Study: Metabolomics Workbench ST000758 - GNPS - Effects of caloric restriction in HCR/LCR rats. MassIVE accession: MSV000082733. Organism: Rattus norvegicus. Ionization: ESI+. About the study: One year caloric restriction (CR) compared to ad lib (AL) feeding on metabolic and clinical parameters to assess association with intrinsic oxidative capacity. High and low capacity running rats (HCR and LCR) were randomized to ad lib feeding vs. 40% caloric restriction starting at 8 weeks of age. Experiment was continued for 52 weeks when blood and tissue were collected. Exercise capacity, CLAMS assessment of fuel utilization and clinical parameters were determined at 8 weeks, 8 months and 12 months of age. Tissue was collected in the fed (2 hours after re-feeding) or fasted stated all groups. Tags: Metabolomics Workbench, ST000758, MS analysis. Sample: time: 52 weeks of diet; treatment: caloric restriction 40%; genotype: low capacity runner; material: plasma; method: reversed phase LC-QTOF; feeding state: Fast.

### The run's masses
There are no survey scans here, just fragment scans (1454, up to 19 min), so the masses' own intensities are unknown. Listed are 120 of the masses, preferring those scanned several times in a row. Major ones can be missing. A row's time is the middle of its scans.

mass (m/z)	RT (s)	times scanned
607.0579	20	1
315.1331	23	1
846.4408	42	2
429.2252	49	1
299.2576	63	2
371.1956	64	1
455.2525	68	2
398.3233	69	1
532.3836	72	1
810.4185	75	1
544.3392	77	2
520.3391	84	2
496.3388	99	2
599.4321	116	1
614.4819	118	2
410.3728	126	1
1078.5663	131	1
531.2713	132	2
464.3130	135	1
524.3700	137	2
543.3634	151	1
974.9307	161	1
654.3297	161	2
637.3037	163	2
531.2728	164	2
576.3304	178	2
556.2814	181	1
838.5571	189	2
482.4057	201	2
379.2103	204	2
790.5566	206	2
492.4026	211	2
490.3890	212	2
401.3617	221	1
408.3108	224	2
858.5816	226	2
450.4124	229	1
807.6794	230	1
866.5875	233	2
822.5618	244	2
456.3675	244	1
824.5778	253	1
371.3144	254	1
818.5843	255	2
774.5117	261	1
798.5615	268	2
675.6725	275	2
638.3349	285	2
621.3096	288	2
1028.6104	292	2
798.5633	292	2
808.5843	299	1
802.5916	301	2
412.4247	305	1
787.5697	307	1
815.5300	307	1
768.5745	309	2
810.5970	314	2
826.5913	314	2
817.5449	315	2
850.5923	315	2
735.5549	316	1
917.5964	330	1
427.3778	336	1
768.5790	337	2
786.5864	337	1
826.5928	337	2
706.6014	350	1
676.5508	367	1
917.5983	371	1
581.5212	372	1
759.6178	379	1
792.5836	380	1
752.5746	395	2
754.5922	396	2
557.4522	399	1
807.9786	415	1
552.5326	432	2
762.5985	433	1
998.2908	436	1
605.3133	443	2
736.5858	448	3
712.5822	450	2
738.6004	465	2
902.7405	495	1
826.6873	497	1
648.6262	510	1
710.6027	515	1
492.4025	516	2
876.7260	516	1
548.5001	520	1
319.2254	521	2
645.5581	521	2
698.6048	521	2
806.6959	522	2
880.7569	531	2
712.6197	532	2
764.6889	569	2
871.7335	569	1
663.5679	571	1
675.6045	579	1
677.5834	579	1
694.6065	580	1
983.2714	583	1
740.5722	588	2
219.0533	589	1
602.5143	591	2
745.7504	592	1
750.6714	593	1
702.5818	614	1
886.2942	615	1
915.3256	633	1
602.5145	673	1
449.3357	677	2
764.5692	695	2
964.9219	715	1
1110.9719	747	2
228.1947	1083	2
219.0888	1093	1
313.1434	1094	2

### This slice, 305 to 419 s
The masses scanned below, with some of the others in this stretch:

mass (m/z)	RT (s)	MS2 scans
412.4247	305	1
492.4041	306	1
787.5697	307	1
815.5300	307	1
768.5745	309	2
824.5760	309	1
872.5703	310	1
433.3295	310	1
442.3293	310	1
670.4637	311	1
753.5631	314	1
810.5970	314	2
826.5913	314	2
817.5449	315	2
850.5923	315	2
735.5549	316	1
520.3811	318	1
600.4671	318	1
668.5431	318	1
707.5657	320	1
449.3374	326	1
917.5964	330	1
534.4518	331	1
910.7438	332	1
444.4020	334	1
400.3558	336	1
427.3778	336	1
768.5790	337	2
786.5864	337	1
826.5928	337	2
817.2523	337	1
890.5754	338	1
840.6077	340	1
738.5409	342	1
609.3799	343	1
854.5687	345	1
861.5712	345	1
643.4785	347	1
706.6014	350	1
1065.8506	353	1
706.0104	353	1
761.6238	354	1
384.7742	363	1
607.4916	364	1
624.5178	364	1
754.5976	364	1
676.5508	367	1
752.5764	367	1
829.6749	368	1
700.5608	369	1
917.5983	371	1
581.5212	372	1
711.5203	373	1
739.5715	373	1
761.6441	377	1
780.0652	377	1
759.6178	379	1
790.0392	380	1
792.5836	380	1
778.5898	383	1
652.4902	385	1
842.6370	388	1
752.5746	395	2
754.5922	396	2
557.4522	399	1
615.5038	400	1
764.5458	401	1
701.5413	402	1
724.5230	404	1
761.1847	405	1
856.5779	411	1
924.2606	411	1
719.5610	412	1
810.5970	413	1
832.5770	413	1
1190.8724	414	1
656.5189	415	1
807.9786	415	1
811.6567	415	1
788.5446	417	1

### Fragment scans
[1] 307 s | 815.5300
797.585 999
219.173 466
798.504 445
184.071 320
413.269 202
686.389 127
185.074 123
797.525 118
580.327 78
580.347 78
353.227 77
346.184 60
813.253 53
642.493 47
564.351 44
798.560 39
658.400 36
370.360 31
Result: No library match. No confident formula. Precursor loses NH3 to 798.504, H2O to 797.525.

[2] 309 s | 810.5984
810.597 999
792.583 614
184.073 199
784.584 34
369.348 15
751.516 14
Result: Ion formula probably C46H85NO8P+. (p = 0.66). Class: Glycerophospholipids.
Peak assignments:
m/z 810.597 C46H85NO8P+ precursor
m/z 792.583 C46H83NO7P+
m/z 784.584 C44H83NO8P+
m/z 184.073 C5H15NO4P+

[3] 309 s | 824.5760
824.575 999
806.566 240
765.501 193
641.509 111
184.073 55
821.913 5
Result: Tentatively the lipid PC 38:5;O (C46H82NO9P, [M+H]+). (p = 0.59).
Peak assignments:
m/z 824.575 C46H83NO9P+ precursor
m/z 806.566 C46H81NO8P+
m/z 765.501 C43H74O9P+
m/z 184.073 C5H15NO4P+

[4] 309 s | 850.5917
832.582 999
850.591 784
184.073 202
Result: Tentatively the lipid PC 40:6;O (C48H84NO9P, [M+H]+). (p = 0.64).
Peak assignments:
m/z 850.591 C48H85NO9P+ precursor
m/z 832.582 C48H83NO8P+
m/z 184.073 C5H15NO4P+

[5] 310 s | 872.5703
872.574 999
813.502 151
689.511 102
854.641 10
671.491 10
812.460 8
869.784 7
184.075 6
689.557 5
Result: Probably PC 40:6;O, C48H84NO9P, as [M+Na]+. (p = 0.82).
Peak assignments:
m/z 872.574 C48H84NNaO9P+ precursor
m/z 813.502 C45H75NaO9P+

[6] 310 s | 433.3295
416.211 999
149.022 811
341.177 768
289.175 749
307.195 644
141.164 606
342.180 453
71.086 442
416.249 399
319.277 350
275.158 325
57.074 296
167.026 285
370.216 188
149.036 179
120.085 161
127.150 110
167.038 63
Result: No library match. No confident formula. Low-mass fragments fit 141.164 C10H21+, 71.086 C5H11+.

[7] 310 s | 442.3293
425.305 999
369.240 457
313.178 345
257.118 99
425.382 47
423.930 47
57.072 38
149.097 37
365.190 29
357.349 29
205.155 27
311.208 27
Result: Composition C28H44NO3+; not identified further. (p = 0.98).
Peak assignments:
m/z 425.305 C28H41O3+
m/z 369.240 C24H33O3+
m/z 313.178 C20H25O3+
m/z 257.118 C16H17O3+

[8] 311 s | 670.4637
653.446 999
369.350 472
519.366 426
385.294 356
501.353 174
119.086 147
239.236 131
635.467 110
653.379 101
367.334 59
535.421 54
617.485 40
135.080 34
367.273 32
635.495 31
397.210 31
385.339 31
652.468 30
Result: Ion formula probably C40H64NO7+. (p = 0.62).
Peak assignments:
m/z 653.446 C40H61O7+
m/z 519.366 C31H51O6+
m/z 501.353 C31H49O5+
m/z 385.294 C22H41O5+
m/z 369.350 C27H45+
m/z 367.334 C27H43+
m/z 239.236 C16H31O+
m/z 119.086 C9H11+

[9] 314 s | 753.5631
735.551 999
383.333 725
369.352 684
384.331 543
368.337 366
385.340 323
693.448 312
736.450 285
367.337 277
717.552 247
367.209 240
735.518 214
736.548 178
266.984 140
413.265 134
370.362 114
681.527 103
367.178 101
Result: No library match. No confident formula. Precursor loses H2O to 735.551.

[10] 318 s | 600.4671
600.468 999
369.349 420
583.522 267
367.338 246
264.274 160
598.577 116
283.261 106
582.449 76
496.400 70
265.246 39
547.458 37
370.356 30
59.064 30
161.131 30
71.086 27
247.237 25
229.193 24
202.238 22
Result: Ion formula probably C30H66NO10+. This spectrum alone may not be enough to confirm it.

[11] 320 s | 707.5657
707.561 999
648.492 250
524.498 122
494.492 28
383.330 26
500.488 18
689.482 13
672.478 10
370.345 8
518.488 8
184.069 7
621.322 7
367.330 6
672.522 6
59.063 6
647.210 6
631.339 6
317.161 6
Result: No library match. Tentative formulas, best first: C38H80N2O7P+, score 0.10. Precursor loses C3H9N to 648.492.

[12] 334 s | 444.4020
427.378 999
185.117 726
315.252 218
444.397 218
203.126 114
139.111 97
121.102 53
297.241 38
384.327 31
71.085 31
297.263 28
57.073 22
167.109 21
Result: Likely formula C26H50O4 ([M+NH4]+, ion C26H54NO4+). (p = 1.00).
Peak assignments:
m/z 427.378 C26H51O4+
m/z 315.252 C18H35O4+
m/z 203.126 C10H19O4+
m/z 185.117 C10H17O3+
m/z 139.111 C9H15O+
m/z 121.102 C9H13+

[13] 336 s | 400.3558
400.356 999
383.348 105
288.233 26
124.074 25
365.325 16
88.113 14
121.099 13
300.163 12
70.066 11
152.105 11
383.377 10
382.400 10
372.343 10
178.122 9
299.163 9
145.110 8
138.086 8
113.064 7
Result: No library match. No confident formula. Low-mass fragments fit 88.113 C5H14N+, 70.066 C4H8N+.

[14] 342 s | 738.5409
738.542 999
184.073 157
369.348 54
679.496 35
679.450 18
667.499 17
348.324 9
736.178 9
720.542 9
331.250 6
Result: [M+H]+ of PC O-34:5, C42H76NO7P (rule-based lipid annotation).
Peak assignments:
m/z 738.542 C42H77NO7P+ precursor
m/z 348.324 C23H42NO+
m/z 184.073 C5H15NO4P+

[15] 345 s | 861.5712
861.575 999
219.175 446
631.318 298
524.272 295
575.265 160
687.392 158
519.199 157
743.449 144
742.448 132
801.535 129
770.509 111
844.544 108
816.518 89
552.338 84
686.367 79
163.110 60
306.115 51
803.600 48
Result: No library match. No confident formula. Precursor loses NH3 to 844.544, C2H7N to 816.518, C3H9NO2 to 770.509.

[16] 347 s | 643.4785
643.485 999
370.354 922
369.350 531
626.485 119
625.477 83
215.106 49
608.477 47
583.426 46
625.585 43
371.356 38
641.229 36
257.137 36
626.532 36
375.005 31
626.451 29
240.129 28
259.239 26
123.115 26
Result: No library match. Tentative formulas, best first: C42H63N2O3+, score 0.37.

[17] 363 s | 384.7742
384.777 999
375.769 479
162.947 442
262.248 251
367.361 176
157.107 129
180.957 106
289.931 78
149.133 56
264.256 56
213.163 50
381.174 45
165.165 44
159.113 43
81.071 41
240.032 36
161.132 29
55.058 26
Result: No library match. No confident formula. Low-mass fragments fit 149.133 C11H17+, 81.071 C6H9+.

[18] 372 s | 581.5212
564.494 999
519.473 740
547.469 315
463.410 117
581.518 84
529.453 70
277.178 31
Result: Level 4: C35H69N2O4+.
Peak assignments:
m/z 581.518 C35H69N2O4+ precursor
m/z 564.494 C35H66NO4+
m/z 519.473 C34H63O3+

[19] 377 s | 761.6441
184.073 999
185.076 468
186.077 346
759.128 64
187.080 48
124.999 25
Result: Ion formula probably C43H90N2O6P+. A better scan would help confirm this. (p = 0.51).
Peak assignments:
m/z 184.073 C5H15NO4P+

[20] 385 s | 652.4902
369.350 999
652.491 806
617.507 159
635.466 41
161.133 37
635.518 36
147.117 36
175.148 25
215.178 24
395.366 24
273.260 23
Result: Likely formula C41H62O5 ([M+NH4]+, ion C41H66NO5+). (p = 0.96). Class: Steroids and steroid derivatives.
Peak assignments:
m/z 652.491 C41H66NO5+ precursor
m/z 635.466 C41H63O5+
m/z 369.350 C27H45+

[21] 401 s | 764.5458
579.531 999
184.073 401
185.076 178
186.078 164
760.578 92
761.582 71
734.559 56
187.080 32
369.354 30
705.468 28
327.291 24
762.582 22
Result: [M+H]+ of PS 34:0, C40H78NO10P. (p = 0.98).
Peak assignments:
m/z 186.078 C8H12NO4+
m/z 184.073 C5H15NO4P+

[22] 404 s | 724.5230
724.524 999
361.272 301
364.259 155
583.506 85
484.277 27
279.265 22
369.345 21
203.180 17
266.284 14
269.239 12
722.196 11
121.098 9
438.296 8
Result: Tentatively the lipid PE O-36:5 (C41H74NO7P, [M+H]+). (p = 0.59).
Peak assignments:
m/z 724.524 C41H75NO7P+ precursor
m/z 583.506 C39H67O3+
m/z 364.259 C18H39NO4P+
m/z 361.272 C23H37O3+
m/z 266.284 C18H36N+
m/z 203.180 C15H23+

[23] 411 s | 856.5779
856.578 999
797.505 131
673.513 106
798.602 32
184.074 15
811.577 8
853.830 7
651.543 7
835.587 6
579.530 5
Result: Likely formula C48H84NO8P ([M+Na]+, ion C48H84NNaO8P+). (p = 0.91). Class: Glycerophospholipids.
Peak assignments:
m/z 856.578 C48H84NNaO8P+ precursor
m/z 797.505 C45H75NaO8P+

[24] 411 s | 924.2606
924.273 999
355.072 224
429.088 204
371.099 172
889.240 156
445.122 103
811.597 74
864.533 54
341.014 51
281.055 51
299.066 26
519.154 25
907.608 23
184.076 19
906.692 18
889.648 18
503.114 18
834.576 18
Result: Likely siloxane background ion. (p = 0.95)

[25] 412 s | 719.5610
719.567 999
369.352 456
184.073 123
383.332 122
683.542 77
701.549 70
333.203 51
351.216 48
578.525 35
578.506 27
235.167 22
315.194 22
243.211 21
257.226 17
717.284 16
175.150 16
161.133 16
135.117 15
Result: Likely formula C47H74O5 ([M+H]+, ion C47H75O5+). (p = 0.85).
Peak assignments:
m/z 719.567 C47H75O5+ precursor
m/z 701.549 C47H73O4+
m/z 683.542 C47H71O3+
m/z 383.332 C27H43O+
m/z 369.352 C27H45+
m/z 351.216 C20H31O5+
m/z 333.203 C20H29O4+
m/z 315.194 C20H27O3+
m/z 243.211 C18H27+
m/z 235.167 C15H23O2+

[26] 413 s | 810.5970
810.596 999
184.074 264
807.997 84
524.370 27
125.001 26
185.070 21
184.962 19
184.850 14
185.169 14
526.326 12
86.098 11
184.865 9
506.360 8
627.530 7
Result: [M+H]+ of PC 38:4, C46H84NO8P (rule-based lipid annotation). Only the total of carbons and double bonds is known.
Peak assignments:
m/z 810.596 C46H85NO8P+ precursor
m/z 526.326 C28H49NO6P+
m/z 524.370 C26H55NO7P+
m/z 184.074 C5H15NO4P+
m/z 125.001 C2H6O4P+

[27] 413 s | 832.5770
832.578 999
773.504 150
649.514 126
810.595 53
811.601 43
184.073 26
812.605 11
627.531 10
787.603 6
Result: Elutes with scan 26, and the two masses fit one molecule, C46H84NO8P, as [M+H]+ there and [M+Na]+ here. The ion is then C46H84NNaO8P+.
Peak assignments:
m/z 832.578 C46H84NNaO8P+ precursor
m/z 773.504 C43H75NaO8P+

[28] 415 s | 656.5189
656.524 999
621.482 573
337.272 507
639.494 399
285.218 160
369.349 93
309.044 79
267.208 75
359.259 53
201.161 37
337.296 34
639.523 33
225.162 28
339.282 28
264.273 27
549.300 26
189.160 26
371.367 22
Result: [M+NH4]+ of DG 18:2_20:5, C41H66O5 (rule-based lipid annotation). Chain lengths come from the fragments; sn-positions and double-bond positions are open.
Peak assignments:
m/z 656.524 C41H70NO5+ precursor
m/z 639.494 C41H67O5+
m/z 369.349 C27H45+
m/z 359.259 C23H35O3+
m/z 337.272 C21H37O3+
m/z 225.162 C17H21+

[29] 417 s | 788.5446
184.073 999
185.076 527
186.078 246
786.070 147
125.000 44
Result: Probably PS 36:2, C42H78NO10P, as [M+H]+. A better scan would help confirm this. (p = 0.78).
Peak assignments:
m/z 184.073 C5H15NO4P+
m/z 125.000 C2H6O4P+

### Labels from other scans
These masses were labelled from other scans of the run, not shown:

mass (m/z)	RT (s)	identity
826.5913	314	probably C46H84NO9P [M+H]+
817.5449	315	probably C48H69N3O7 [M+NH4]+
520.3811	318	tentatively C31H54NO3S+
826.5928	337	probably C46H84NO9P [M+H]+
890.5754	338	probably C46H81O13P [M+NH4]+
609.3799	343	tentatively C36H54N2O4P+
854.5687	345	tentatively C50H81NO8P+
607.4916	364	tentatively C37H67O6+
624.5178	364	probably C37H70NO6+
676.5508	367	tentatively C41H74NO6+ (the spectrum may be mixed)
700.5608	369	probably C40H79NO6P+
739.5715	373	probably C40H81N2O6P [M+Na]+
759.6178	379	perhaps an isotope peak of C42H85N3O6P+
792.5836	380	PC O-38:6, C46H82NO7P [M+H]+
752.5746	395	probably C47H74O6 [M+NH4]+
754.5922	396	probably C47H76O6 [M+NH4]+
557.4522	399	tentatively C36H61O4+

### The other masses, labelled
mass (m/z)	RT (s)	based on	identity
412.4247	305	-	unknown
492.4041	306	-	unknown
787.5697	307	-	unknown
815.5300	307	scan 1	unknown
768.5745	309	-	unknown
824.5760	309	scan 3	tentatively PC 38:5;O, C46H82NO9P [M+H]+
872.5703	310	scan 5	likely PC 40:6;O, C48H84NO9P [M+Na]+
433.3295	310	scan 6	unknown
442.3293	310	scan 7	C28H44NO3+
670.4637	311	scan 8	tentatively C40H64NO7+
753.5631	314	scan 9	unknown
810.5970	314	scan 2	tentatively C46H85NO8P+
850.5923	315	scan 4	tentatively PC 40:6;O, C48H84NO9P [M+H]+
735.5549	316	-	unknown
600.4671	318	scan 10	tentatively C30H66NO10+
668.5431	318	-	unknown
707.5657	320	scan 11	unknown
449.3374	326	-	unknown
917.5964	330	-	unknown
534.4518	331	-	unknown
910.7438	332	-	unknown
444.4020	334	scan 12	probably C26H50O4 [M+NH4]+
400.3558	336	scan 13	unknown
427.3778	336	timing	probably [M+H]+ of the molecule that gives 444.4020 (C26H50O4)
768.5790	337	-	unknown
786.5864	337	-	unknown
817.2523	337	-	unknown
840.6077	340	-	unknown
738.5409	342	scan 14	PC O-34:5, C42H76NO7P [M+H]+
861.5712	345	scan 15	unknown
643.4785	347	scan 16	unknown
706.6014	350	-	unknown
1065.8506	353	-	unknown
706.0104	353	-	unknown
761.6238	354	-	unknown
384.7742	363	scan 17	unknown
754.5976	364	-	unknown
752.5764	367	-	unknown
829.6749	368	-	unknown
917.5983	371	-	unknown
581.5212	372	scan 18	C35H69N2O4+
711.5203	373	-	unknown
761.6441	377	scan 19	tentatively C43H90N2O6P+
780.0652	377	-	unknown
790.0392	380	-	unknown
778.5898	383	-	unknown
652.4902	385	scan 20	probably C41H62O5 [M+NH4]+
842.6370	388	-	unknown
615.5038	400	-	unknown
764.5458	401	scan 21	PS 34:0, C40H78NO10P [M+H]+
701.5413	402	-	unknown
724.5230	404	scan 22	tentatively PE O-36:5, C41H74NO7P [M+H]+
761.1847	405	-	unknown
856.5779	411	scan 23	probably C48H84NO8P [M+Na]+
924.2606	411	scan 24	probably a siloxane background ion
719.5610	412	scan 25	probably C47H74O5 [M+H]+
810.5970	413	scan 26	PC 38:4, C46H84NO8P [M+H]+
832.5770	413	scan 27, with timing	probably [M+Na]+ of the molecule that gives 810.5970 (PC 38:4)
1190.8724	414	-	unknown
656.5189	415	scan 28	DG 18:2_20:5, C41H66O5 [M+NH4]+
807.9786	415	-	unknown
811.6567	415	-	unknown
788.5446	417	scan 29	likely PS 36:2, C42H78NO10P [M+H]+

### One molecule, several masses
- At 334 s, 2 masses probably come from one molecule, C26H50O4: 444.4020 [M+NH4]+ and 427.3778 [M+H]+.
- At 413 s, 2 masses probably come from one molecule, PC 38:4 (C46H84NO8P): 810.5970 [M+H]+ and 832.5770 [M+Na]+.